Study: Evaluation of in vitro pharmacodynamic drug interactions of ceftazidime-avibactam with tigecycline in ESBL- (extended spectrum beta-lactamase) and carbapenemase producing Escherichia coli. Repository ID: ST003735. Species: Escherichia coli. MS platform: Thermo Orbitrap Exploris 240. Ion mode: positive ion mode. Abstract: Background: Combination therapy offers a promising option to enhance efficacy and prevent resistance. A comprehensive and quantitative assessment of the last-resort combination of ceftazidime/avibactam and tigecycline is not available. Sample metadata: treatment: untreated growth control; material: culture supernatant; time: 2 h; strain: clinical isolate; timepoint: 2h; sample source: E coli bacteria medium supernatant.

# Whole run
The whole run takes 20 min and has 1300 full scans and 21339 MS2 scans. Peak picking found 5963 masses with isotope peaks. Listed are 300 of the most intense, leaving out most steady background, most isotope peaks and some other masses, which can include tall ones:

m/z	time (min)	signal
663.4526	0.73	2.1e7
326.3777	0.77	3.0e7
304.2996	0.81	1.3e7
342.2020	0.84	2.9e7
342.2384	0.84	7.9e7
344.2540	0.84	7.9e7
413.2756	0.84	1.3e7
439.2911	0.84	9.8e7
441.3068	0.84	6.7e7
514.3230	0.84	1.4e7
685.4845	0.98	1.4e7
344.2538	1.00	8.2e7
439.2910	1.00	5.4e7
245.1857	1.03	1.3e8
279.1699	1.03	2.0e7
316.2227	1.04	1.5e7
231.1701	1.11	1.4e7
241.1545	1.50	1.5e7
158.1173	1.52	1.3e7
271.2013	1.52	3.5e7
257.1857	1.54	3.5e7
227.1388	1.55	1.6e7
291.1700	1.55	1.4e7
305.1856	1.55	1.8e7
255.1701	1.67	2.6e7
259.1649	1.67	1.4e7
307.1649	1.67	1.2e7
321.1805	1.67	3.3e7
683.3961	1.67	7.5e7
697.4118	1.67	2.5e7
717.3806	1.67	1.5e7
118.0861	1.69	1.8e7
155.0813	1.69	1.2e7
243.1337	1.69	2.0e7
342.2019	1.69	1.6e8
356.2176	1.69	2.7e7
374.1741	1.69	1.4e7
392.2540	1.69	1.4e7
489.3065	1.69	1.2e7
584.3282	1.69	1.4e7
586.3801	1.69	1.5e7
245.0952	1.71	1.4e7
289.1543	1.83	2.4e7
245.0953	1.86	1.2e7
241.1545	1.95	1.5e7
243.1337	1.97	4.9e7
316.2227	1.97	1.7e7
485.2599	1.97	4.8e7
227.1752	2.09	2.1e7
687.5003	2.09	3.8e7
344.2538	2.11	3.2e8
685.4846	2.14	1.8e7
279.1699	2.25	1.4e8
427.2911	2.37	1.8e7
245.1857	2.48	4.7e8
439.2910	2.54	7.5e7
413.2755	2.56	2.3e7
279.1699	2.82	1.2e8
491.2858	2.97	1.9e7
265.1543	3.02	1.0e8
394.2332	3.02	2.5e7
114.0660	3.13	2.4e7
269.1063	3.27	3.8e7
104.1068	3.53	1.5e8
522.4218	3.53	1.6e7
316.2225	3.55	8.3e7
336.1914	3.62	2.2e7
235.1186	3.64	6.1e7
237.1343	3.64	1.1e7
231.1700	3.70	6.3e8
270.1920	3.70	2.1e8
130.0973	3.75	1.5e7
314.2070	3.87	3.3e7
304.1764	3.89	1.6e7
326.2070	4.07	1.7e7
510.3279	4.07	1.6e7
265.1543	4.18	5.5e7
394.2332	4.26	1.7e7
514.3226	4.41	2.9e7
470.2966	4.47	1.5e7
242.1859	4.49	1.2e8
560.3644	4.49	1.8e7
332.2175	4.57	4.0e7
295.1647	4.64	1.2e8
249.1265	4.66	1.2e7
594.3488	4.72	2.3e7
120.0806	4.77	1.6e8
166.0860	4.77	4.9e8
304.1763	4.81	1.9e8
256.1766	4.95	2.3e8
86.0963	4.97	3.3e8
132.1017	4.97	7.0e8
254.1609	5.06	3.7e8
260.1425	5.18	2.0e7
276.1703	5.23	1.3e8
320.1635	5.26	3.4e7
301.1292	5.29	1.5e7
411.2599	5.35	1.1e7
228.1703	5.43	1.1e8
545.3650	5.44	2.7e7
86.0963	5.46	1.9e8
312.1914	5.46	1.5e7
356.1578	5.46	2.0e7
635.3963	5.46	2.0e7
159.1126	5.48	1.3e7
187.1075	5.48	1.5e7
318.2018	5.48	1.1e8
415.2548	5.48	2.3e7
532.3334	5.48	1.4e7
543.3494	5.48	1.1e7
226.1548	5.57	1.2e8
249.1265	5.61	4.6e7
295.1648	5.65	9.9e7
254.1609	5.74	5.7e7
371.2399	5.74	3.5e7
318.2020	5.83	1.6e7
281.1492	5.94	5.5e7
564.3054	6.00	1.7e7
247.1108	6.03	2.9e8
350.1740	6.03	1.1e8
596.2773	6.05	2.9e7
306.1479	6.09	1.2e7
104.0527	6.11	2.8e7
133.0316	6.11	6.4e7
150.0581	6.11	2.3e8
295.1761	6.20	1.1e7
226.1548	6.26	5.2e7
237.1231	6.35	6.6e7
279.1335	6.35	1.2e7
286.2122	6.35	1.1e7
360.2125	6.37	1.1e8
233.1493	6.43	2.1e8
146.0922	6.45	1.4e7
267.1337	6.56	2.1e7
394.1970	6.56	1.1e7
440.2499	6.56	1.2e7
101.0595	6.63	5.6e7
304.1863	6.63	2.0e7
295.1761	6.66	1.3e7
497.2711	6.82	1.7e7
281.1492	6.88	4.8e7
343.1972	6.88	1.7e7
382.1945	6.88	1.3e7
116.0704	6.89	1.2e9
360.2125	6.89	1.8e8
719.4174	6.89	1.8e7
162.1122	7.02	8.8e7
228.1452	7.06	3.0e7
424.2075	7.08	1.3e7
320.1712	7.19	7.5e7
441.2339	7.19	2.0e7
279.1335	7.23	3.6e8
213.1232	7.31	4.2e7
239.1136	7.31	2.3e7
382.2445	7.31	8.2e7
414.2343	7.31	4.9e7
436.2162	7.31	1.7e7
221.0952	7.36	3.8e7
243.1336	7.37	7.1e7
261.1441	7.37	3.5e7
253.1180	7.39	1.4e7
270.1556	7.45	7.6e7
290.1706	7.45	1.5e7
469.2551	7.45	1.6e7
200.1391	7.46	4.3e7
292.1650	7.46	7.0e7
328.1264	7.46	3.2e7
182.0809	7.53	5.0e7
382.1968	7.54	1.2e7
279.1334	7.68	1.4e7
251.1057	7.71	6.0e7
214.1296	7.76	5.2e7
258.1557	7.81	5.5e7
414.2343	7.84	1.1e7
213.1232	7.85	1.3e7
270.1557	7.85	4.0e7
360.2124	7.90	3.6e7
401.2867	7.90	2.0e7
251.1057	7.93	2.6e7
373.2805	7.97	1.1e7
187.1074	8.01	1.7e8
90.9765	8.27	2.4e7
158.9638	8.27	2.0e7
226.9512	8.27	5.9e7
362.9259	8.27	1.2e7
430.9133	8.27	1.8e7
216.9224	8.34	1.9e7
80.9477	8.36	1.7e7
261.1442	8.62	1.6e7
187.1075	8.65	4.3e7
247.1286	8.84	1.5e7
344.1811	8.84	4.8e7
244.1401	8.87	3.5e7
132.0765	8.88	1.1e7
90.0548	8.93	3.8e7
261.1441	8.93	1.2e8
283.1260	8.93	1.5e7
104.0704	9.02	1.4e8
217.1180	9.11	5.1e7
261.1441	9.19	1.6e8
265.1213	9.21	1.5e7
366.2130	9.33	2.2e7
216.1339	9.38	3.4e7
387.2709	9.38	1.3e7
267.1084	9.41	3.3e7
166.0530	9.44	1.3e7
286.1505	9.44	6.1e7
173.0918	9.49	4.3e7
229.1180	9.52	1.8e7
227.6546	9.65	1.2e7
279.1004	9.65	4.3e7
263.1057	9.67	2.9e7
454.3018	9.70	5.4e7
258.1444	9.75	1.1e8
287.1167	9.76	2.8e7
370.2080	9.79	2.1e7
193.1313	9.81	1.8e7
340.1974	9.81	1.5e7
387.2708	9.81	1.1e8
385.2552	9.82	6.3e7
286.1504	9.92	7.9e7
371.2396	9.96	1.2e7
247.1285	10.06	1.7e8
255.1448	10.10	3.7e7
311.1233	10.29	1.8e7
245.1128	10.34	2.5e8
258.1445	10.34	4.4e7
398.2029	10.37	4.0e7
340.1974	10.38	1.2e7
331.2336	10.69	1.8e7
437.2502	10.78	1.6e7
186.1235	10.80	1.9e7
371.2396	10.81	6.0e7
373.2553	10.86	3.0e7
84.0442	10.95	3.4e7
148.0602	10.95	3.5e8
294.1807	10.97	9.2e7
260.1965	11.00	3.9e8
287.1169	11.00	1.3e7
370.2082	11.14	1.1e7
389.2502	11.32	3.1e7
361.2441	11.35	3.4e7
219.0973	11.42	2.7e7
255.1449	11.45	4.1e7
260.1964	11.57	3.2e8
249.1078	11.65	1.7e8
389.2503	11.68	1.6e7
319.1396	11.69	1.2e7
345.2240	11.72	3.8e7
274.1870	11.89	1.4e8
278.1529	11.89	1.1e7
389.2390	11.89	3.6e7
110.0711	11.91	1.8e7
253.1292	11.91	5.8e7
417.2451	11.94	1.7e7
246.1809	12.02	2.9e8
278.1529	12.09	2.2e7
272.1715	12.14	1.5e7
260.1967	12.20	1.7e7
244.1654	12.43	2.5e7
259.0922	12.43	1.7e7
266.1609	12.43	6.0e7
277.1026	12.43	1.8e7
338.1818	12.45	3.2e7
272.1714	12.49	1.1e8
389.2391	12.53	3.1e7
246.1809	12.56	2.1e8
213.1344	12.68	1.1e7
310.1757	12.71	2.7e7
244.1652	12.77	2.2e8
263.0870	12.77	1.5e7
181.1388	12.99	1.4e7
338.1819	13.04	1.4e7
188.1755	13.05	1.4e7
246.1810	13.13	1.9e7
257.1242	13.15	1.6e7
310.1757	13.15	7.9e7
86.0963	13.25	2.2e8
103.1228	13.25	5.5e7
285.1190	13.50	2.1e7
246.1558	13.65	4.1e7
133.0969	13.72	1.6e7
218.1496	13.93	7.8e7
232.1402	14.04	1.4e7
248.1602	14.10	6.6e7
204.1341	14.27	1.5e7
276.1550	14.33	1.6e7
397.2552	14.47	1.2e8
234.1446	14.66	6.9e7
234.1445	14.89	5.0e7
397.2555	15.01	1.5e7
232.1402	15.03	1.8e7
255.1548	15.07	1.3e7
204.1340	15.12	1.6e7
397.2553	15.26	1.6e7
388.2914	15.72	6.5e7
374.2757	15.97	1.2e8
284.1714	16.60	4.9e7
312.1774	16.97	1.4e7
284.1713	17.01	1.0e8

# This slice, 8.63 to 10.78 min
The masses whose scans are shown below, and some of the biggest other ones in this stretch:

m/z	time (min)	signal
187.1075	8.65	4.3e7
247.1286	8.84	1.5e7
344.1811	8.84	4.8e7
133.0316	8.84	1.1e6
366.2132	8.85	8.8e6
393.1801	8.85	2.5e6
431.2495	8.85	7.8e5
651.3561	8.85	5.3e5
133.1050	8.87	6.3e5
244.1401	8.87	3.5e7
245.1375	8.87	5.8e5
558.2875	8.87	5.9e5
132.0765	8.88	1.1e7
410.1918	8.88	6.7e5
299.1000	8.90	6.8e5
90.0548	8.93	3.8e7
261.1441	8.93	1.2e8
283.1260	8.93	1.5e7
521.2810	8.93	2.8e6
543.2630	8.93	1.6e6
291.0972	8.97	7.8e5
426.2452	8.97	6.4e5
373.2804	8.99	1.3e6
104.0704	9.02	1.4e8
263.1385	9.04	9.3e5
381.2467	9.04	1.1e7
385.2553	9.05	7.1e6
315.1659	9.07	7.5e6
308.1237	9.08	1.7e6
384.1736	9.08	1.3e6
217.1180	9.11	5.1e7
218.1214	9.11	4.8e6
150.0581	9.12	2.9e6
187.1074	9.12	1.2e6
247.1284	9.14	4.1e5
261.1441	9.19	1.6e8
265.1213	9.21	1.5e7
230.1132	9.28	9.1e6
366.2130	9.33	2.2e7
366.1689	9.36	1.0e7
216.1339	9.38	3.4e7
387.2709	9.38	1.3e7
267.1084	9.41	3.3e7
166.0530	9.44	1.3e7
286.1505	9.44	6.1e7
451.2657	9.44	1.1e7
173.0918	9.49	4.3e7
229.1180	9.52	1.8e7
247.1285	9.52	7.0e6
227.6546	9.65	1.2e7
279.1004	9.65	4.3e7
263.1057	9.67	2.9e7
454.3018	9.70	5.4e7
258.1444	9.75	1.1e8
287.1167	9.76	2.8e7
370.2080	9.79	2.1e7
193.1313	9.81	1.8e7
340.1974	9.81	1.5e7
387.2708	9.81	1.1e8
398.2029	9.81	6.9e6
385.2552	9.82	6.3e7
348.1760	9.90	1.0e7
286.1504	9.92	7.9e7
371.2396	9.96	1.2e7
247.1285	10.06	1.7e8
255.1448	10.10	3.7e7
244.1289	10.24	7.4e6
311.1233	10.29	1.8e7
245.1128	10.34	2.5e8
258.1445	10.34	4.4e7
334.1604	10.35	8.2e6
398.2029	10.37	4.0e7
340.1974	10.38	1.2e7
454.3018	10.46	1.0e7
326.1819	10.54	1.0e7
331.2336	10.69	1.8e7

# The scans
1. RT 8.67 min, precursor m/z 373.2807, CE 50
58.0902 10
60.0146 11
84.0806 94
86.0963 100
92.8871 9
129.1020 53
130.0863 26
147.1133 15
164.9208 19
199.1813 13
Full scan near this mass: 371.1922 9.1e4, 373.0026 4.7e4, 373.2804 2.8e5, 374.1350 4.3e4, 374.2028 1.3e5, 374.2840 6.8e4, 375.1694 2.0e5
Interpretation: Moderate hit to isoleucylisoleucyllysine, CCC(C)C(N)C(=O)NC(C(=O)NC(CCCCN)C(=O)O)C(C)CC; C18H36N4O4 as [M+H]+. The formula is firmer than the structure. Belongs to Polypeptides.
Peak assignments: 199.1813 C11H23N2O+ (loss of C7H14N2O3); 147.1133 C6H15N2O2+; 130.0863 C6H12NO2+; 129.1020 C6H13N2O+; 86.0963 C5H12N+; 84.0806 C5H10N+

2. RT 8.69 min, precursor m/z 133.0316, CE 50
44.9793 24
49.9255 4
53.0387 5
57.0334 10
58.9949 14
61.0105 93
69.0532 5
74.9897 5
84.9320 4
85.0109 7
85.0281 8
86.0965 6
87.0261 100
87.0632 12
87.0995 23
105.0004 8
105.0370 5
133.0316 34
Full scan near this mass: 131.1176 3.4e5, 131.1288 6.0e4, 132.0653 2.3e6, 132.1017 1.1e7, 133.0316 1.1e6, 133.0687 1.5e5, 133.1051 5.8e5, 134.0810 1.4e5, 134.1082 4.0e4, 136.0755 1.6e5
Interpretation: Composition C5H9O2S+; not identified further. May be an in-source fragment. Estimated probability 1.00.
Peak assignments: 133.0316 C5H9O2S+ precursor; 105.0370 C4H9OS+ (loss of CO); 105.0004 C3H5O2S+ (loss of C2H4); 87.0261 C4H7S+ (loss of CH2O2); 85.0281 C4H5O2+ (loss of CH4S); 85.0109 C4H5S+ (loss of CH4O2); 74.9897 C2H3OS+ (loss of C3H6O); 61.0105 C2H5S+ (loss of C3H4O2); 58.9949 C2H3S+ (loss of C3H6O2); 57.0334 C3H5O+ (loss of C2H4OS); 53.0387 C4H5+ (loss of CH4O2S); 44.9793 CHS+ (loss of C4H8O2)

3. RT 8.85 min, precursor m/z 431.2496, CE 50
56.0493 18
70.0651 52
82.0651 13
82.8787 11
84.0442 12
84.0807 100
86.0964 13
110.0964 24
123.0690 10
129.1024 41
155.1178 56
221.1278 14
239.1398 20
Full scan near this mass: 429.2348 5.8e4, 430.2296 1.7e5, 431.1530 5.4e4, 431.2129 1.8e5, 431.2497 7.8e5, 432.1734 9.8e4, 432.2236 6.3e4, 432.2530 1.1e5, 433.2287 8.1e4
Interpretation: Ion formula probably C19H35N4O7+. Estimated probability 0.57.
Peak assignments: 239.1398 C12H19N2O3+ (loss of C7H16N2O4); 221.1278 C12H17N2O2+; 155.1178 C8H15N2O+; 129.1024 C6H13N2O+; 110.0964 C7H12N+; 86.0964 C5H12N+; 84.0807 C5H10N+; 84.0442 C4H6NO+; 82.0651 C5H8N+; 70.0651 C4H8N+; 56.0493 C3H6N+

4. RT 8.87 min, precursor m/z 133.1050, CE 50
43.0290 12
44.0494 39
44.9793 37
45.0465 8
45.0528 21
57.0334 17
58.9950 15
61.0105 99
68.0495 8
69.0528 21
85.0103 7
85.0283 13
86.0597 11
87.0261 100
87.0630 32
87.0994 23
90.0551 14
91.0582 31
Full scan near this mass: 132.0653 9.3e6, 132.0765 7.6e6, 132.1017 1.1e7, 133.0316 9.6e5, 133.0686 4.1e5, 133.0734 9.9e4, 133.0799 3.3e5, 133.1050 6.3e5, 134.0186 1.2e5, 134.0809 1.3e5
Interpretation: Composition C6H14NO2+; not identified further. The selected precursor is its M+1 isotope peak. The spectrum may be mixed.

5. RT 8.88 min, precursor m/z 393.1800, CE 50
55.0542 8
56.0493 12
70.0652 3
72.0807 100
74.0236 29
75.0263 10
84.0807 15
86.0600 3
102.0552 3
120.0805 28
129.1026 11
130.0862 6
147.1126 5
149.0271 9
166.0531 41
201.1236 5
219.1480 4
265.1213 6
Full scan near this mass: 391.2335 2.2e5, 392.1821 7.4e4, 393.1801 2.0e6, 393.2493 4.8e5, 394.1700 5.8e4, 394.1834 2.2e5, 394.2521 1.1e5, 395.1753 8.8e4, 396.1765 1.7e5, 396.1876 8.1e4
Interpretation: Ion formula probably C15H29N4O6S+. Estimated probability 0.85.
Peak assignments: 265.1213 C10H21N2O4S+ (loss of C5H8N2O2); 219.1480 C13H19N2O+; 201.1236 C9H17N2O3+ (loss of C6H12N2O3S); 166.0531 C5H12NO3S+; 149.0271 C5H9O3S+; 147.1126 C6H15N2O2+; 130.0862 C6H12NO2+; 129.1026 C6H13N2O+; 120.0805 C8H10N+; 84.0807 C5H10N+; 74.0236 C2H4NO2+; 72.0807 C4H10N+; 56.0493 C3H6N+; 55.0542 C4H7+

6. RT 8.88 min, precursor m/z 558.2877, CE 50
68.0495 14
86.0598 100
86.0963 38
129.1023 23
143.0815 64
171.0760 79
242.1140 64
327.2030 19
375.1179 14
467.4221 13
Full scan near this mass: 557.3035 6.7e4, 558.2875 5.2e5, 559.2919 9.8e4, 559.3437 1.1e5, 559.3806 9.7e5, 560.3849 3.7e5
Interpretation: Ion formula probably C23H40N7O9+. Estimated probability 0.61.
Peak assignments: 327.2030 C15H27N4O4+; 171.0760 C7H11N2O3+; 143.0815 C6H11N2O2+; 129.1023 C6H13N2O+; 86.0963 C5H12N+; 86.0598 C4H8NO+; 68.0495 C4H6N+

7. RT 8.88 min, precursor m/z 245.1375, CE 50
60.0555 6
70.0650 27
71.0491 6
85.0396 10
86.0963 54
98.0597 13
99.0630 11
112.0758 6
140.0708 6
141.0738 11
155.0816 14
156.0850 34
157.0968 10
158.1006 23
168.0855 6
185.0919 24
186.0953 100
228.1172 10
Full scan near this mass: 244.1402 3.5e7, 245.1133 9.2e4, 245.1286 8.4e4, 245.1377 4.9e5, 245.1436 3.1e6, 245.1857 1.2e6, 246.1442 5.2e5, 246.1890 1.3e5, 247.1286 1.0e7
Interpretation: Reads as magnesium adduct ion (MgC12H19N3O+). Estimated probability 0.66. The spectrum may be mixed.

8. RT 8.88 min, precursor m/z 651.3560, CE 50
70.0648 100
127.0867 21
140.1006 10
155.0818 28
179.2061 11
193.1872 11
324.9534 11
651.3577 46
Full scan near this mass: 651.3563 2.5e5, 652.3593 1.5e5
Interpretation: Fragments with one fitting formula: 155.0818 C7H11N2O2+, 127.0867 C6H11N2O+, 70.0648 C4H8N+. Often a marker: 70.0648 (proline immonium); isomers are possible. No formula scored well. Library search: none.

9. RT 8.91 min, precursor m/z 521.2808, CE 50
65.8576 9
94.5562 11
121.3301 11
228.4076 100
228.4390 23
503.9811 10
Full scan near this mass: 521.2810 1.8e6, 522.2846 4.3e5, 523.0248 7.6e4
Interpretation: Ion formula probably C22H41N4O10+. Another ion of the same compound would help confirm this. Some main peaks are unassigned, so the spectrum may be mixed.

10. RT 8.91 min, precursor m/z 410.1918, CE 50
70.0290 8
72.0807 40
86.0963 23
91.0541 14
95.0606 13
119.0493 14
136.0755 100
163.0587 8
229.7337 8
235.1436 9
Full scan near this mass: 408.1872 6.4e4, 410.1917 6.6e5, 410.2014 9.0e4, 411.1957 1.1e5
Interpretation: [M+H]+ of C19H27N3O7; a weak lead is Tyr-Leu-Asp, CC(C)CC(NC(=O)C(N)Cc1ccc(O)cc1)C(=O)NC(CC(=O)O)C(=O)O or something close to it. Estimated probability 0.51. Likely class: Polypeptides.
Peak assignments: 235.1436 C13H19N2O2+ (loss of C6H9NO5); 136.0755 C8H10NO+; 119.0493 C8H7O+; 95.0606 C5H7N2+; 91.0541 C7H7+; 86.0963 C5H12N+; 72.0807 C4H10N+; 70.0290 C3H4NO+

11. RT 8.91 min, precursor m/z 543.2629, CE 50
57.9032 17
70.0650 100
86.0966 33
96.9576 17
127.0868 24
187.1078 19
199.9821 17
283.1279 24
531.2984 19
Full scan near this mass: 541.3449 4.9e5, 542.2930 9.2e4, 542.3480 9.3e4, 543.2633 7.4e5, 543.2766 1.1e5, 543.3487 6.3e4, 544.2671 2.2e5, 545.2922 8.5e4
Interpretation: [2M+Na]+ of C11H20N2O5; probably Leu-Glu, CC(C)CC(N)C(=O)NC(CCC(=O)O)C(=O)O or a near isomer. Estimated probability 0.81. Likely class: Carboxylic acids and derivatives. Another ion of the same compound would help confirm this.
Peak assignments: 283.1279 C13H19N2O5+; 187.1078 C8H15N2O3+; 127.0868 C6H11N2O+; 86.0966 C5H12N+; 70.0650 C4H8N+

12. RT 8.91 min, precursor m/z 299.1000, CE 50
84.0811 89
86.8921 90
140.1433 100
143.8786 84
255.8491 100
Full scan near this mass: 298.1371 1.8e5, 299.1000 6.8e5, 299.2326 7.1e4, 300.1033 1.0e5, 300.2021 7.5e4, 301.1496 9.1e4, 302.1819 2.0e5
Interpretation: Composition C11H20KN2O5+; not identified further. Another ion of the same compound would help confirm this. Some main peaks are unassigned, so the spectrum may be mixed.

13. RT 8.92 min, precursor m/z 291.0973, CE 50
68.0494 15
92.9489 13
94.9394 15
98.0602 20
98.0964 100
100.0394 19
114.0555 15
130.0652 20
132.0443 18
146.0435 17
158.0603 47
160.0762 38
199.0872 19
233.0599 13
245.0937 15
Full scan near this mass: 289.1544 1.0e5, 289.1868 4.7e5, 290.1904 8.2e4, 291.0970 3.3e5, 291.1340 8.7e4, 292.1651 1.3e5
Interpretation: C14H15N2O5+; most likely C14H14N2O5 as [M+H]+. No structure assigned. Estimated probability 0.88. Likely class: Carboxylic acids and derivatives.
Peak assignments: 199.0872 C12H11N2O+ (loss of C2H4O4); 160.0762 C10H10NO+ (loss of C4H5NO4); 158.0603 C10H8NO+ (loss of C4H7NO4); 132.0443 C8H6NO+ (loss of C6H9NO4); 130.0652 C9H8N+ (loss of C5H7NO5); 114.0555 C5H8NO2+ (loss of C9H7NO3); 100.0394 C4H6NO2+ (loss of C10H9NO3); 98.0602 C5H8NO+ (loss of C9H7NO4); 68.0494 C4H6N+

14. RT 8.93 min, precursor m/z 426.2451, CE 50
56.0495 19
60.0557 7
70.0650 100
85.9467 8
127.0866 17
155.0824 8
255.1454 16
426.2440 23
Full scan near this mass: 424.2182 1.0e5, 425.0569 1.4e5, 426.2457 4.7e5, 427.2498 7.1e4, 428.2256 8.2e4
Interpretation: Ion formula probably C18H32N7O5+. Estimated probability 0.61.
Peak assignments: 426.2440 C18H32N7O5+ precursor; 255.1454 C11H19N4O3+ (loss of C7H13N3O2); 127.0866 C6H11N2O+; 70.0650 C4H8N+; 56.0495 C3H6N+
Chance of each structure for C18H31N7O5 [M+H]+: NCC(=O)N1CCCC1C(=O)NC(CCCN=C(N)N)C(=O)N1CCCC1C(=O)O 0.07; N=C(N)NCCCC(NC(=O)C1CCCN1C(=O)C1CCCN1C(=O)CN)C(=O)O (in silico) 0.06; none of these 0.87

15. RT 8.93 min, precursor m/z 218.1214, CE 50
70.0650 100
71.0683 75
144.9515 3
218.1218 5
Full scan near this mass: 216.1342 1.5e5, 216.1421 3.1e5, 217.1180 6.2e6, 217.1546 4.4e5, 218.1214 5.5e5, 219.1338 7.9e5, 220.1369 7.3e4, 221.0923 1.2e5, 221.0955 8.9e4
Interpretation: C9H17N2O4+; most likely C9H16N2O4 as [M+H]+. No structure assigned. Estimated probability 0.93. Likely class: Carboxylic acids and derivatives. The selected precursor is its M+1 isotope peak.

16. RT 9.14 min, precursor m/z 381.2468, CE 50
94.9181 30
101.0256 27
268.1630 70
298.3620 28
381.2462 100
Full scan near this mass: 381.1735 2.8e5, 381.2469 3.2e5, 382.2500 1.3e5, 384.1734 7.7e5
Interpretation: C17H34N4NaO4+; most likely C17H34N4O4 as [M+Na]+. No structure assigned. Another ion of the same compound would help confirm this. Estimated probability 0.92.
Peak assignments: 381.2462 C17H34N4NaO4+ precursor; 268.1630 C11H23N3NaO3+ (loss of C6H11NO)

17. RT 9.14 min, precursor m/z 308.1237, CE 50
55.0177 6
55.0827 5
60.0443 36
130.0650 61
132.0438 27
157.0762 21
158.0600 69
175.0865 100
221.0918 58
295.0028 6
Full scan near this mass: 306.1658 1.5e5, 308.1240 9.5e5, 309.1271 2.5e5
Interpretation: C14H18N3O5+; most likely C14H17N3O5 as [M+H]+. No structure assigned. Estimated probability 0.99. Likely class: Carboxylic acids and derivatives.
Peak assignments: 221.0918 C11H13N2O3+ (loss of C3H5NO2); 175.0865 C10H11N2O+ (loss of C4H7NO4); 158.0600 C10H8NO+ (loss of C4H10N2O4); 157.0762 C10H9N2+ (loss of C4H9NO5); 132.0438 C8H6NO+ (loss of C6H12N2O4); 130.0650 C9H8N+ (loss of C5H10N2O5); 60.0443 C2H6NO+; 55.0177 C3H3O+
Chance of each structure for C14H17N3O5 [M+H]+: NC(CO)C(=O)NC(CC1C(=O)Nc2ccccc21)C(=O)O (in silico) 0.12; NC(CC1C(=O)Nc2ccccc21)C(=O)NC(CO)C(=O)O (in silico) 0.05; none of these 0.83

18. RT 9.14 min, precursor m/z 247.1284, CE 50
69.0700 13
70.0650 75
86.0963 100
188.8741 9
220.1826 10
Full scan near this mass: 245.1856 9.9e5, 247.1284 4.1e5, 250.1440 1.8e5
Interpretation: Composition C10H19N2O5+; not identified further. Estimated probability 0.93. Likely class: Carboxylic acids and derivatives. May be an in-source fragment.
Peak assignments: 86.0963 C5H12N+ (loss of C5H7NO5); 70.0650 C4H8N+ (loss of C6H11NO5); 69.0700 C5H9+ (loss of C5H10N2O5)

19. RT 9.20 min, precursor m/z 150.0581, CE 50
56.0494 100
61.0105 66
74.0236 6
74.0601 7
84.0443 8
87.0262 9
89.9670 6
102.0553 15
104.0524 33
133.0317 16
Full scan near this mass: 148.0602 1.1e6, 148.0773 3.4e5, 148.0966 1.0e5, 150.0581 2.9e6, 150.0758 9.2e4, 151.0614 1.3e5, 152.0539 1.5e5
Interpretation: [M+H]+ of Methionine (C5H11NO2S); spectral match. CSCCC(N)C(=O)O. Belongs to Organic acids and derivatives > Carboxylic acids and derivatives.
Peak assignments: 133.0317 C5H9O2S+ (loss of NH3); 104.0524 C4H10NS+ (loss of CH2O2); 102.0553 C4H8NO2+ (loss of CH4S); 87.0262 C4H7S+ (loss of CH5NO2); 84.0443 C4H6NO+; 74.0601 C3H8NO+ (loss of C2H4OS); 74.0236 C2H4NO2+ (loss of C3H8S); 61.0105 C2H5S+ (loss of C3H7NO2); 56.0494 C3H6N+ (loss of C2H6O2S)

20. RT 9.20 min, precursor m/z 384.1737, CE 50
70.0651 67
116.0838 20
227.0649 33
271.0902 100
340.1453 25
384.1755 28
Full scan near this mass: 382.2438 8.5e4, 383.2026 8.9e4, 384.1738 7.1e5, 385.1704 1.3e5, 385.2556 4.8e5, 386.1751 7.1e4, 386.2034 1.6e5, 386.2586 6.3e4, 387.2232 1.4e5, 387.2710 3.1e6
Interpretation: C15H27N3NaO7+; most likely C15H27N3O7 as [M+Na]+. No structure assigned. Estimated probability 0.91.
Peak assignments: 384.1755 C15H27N3NaO7+ precursor; 271.0902 C9H16N2NaO6+ (loss of C6H11NO); 70.0651 C4H8N+

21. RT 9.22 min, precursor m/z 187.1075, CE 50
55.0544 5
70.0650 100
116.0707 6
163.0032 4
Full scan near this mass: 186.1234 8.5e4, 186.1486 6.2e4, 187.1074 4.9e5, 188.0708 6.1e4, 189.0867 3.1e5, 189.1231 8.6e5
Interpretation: Composition C8H15N2O3+; not identified further. May be an in-source fragment. Estimated probability 1.00.
Peak assignments: 116.0707 C5H10NO2+ (loss of C3H5NO); 70.0650 C4H8N+ (loss of C4H7NO3); 55.0544 C4H7+ (loss of C4H8N2O3)

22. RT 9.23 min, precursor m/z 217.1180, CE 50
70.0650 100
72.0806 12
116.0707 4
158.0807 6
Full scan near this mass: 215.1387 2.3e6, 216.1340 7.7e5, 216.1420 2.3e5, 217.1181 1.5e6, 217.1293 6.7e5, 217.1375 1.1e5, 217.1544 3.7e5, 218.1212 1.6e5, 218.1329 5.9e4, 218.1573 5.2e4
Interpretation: C9H17N2O4+; most likely C9H16N2O4 as [M+H]+. No structure assigned. Estimated probability 0.98. Likely class: Carboxylic acids and derivatives.
Peak assignments: 158.0807 C7H12NO3+ (loss of C2H5NO); 72.0806 C4H10N+ (loss of C5H7NO4); 70.0650 C4H8N+ (loss of C5H9NO4)
Chance of each structure for C9H16N2O4 [M+H]+: prolylthreonine, CC(O)C(NC(=O)C1CCCN1)C(=O)O 0.47; H-thr-pro-oh, CC(O)C(N)C(=O)N1CCCC1C(=O)O 0.04; none of these 0.49

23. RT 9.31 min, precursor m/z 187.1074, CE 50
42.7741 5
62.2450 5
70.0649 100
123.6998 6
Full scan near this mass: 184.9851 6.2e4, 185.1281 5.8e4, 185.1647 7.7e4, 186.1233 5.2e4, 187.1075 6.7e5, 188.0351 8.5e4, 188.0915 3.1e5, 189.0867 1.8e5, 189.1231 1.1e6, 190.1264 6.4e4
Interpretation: C8H15N2O3+; most likely C8H14N2O3 as [M+H]+. No structure assigned. Estimated probability 0.89. Likely class: Carboxylic acids and derivatives. This scan alone may not settle the call.
Peak assignments: 70.0649 C4H8N+ (loss of C4H7NO3)
Chance of each structure for C8H14N2O3 [M+H]+: Alanyl-proline, CC(N)C(=O)N1CCCC1C(=O)O 0.19; none of these 0.81

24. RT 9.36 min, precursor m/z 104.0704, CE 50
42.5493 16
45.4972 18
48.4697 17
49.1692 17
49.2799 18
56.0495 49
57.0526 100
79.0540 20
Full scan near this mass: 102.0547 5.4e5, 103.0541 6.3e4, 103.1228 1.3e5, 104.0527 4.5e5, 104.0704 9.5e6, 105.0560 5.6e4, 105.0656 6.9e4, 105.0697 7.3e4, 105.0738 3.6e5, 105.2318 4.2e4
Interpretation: Composition C4H10NO2+; not identified further. Some main peaks are unassigned, so the spectrum may be mixed.

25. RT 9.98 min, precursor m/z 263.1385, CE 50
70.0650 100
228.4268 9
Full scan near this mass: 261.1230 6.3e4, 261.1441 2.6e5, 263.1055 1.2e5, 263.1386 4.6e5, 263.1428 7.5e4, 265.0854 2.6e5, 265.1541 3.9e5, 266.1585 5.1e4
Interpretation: Composition C14H19N2O3+; not identified further. May be an in-source fragment. Estimated probability 0.95.
Peak assignments: 70.0650 C4H8N+ (loss of C10H11NO3)

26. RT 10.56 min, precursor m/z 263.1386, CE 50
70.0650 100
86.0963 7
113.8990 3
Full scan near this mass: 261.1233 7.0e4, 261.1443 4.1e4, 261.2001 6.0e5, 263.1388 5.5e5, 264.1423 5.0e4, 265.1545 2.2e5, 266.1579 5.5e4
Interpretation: Ion formula probably C14H19N2O3+. May be an in-source fragment. Estimated probability 0.83.
Peak assignments: 86.0963 C5H12N+ (loss of C9H7NO3); 70.0650 C4H8N+ (loss of C10H11NO3)

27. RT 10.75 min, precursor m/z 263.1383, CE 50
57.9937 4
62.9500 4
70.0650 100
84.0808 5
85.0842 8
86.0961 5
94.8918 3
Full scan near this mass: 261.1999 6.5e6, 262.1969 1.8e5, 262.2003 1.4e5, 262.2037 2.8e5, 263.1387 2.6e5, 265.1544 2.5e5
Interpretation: C14H19N2O3+; most likely C14H18N2O3 as [M+H]+. No structure assigned. Estimated probability 0.97.
Peak assignments: 86.0961 C5H12N+ (loss of C9H7NO3); 84.0808 C5H10N+ (loss of C9H9NO3); 70.0650 C4H8N+ (loss of C10H11NO3)
Chance of each structure for C14H18N2O3 [M+H]+: Prolylyphenylalanine, O=C(O)C(Cc1ccccc1)NC(=O)C1CCCN1 0.16; none of these 0.84

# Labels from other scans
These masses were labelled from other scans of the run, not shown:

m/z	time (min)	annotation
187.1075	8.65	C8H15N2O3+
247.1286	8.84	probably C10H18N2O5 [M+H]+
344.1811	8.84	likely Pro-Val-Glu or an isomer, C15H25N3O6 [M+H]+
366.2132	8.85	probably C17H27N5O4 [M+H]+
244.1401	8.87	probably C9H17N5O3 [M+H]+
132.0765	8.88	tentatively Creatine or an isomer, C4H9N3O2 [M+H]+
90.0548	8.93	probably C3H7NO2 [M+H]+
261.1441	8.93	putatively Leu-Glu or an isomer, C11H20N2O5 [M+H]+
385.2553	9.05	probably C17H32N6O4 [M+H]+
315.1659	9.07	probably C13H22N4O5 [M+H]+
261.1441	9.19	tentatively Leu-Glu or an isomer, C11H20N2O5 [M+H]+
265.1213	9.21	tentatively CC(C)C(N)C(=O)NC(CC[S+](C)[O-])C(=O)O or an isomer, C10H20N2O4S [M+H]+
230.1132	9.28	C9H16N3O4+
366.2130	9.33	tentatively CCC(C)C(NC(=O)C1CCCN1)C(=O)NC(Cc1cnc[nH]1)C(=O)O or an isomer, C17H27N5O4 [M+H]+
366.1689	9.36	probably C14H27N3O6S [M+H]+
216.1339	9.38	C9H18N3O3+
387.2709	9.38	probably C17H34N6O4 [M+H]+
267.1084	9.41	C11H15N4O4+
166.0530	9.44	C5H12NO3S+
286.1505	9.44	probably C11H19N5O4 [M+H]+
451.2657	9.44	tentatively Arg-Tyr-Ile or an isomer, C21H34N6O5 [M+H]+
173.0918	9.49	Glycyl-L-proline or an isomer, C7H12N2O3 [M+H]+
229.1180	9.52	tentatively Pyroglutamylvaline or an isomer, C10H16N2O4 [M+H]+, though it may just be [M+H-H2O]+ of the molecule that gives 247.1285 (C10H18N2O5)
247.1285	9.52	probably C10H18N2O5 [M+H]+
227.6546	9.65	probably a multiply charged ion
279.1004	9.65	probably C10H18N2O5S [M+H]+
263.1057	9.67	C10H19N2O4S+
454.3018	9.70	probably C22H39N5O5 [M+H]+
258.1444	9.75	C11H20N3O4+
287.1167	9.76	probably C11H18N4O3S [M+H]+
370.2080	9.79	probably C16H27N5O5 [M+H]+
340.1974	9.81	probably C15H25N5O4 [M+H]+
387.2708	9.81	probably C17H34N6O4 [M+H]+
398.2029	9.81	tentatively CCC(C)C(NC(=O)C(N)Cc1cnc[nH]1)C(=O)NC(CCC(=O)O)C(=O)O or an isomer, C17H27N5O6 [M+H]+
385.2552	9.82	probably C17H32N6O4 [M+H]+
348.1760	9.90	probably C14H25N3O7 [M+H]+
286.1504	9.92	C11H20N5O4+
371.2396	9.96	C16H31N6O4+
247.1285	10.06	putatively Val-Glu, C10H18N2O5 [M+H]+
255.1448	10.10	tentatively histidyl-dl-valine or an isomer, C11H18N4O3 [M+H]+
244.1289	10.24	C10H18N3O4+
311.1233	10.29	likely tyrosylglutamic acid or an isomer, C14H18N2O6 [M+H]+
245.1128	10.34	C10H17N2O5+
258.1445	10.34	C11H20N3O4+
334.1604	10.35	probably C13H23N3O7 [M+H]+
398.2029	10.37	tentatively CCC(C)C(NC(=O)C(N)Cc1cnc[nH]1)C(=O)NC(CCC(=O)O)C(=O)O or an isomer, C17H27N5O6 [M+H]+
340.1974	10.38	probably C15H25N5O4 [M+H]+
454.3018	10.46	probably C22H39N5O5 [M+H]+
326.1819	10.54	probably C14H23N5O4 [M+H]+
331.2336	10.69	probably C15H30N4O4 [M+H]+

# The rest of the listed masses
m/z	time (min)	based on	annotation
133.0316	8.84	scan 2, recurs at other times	C5H9O2S+ (perhaps background, or a peak's tail)
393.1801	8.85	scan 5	tentatively C15H29N4O6S+
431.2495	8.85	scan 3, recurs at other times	tentatively C19H35N4O7+ (perhaps background, or a peak's tail)
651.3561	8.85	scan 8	unassigned
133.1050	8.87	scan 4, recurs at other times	perhaps an isotope peak of C6H14NO2+ (perhaps background, or a peak's tail)
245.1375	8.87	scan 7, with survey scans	probably an isotope peak of 244.1401
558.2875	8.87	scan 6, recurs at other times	tentatively C23H40N7O9+ (perhaps background, or a peak's tail)
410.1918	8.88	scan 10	tentatively Tyr-Leu-Asp or an isomer, C19H27N3O7 [M+H]+
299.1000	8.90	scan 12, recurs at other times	probably C11H20KN2O5+ (the spectrum may be mixed) (perhaps background, or a peak's tail)
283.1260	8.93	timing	probably [M+Na]+ of the molecule that gives 261.1441 (putatively Leu-Glu or an isomer)
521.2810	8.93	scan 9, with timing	probably [2M+H]+ of the molecule that gives 543.2630 (likely Leu-Glu or an isomer)
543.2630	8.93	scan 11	likely Leu-Glu or an isomer, C11H20N2O5 [2M+Na]+
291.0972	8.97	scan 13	probably C14H14N2O5 [M+H]+
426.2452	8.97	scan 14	tentatively C18H32N7O5+
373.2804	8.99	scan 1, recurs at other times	tentatively isoleucylisoleucyllysine or an isomer, C18H36N4O4 [M+H]+ (perhaps background, or a peak's tail)
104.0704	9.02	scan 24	probably C4H10NO2+ (the spectrum may be mixed)
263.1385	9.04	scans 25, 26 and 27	probably C14H18N2O3 [M+H]+
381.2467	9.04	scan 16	probably C17H34N4O4 [M+Na]+
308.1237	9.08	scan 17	probably C14H17N3O5 [M+H]+
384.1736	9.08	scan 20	probably C15H27N3O7 [M+Na]+
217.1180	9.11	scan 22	probably C9H16N2O4 [M+H]+
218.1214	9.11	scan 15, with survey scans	probably an isotope peak of 217.1180
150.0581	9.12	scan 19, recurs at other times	putatively Methionine, C5H11NO2S [M+H]+ (perhaps background, or a peak's tail)
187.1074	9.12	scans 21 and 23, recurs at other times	probably C8H14N2O3 [M+H]+ (perhaps background, or a peak's tail)
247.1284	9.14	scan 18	C10H19N2O5+
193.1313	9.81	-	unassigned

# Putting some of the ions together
- At 8.93 min, 2 masses probably come from one molecule, putatively Leu-Glu or an isomer (C11H20N2O5): 261.1441 [M+H]+ and 283.1260 [M+Na]+.
- At 8.93 min, 2 masses probably come from one molecule, likely Leu-Glu or an isomer (C11H20N2O5): 543.2630 [2M+Na]+ and 521.2810 [2M+H]+.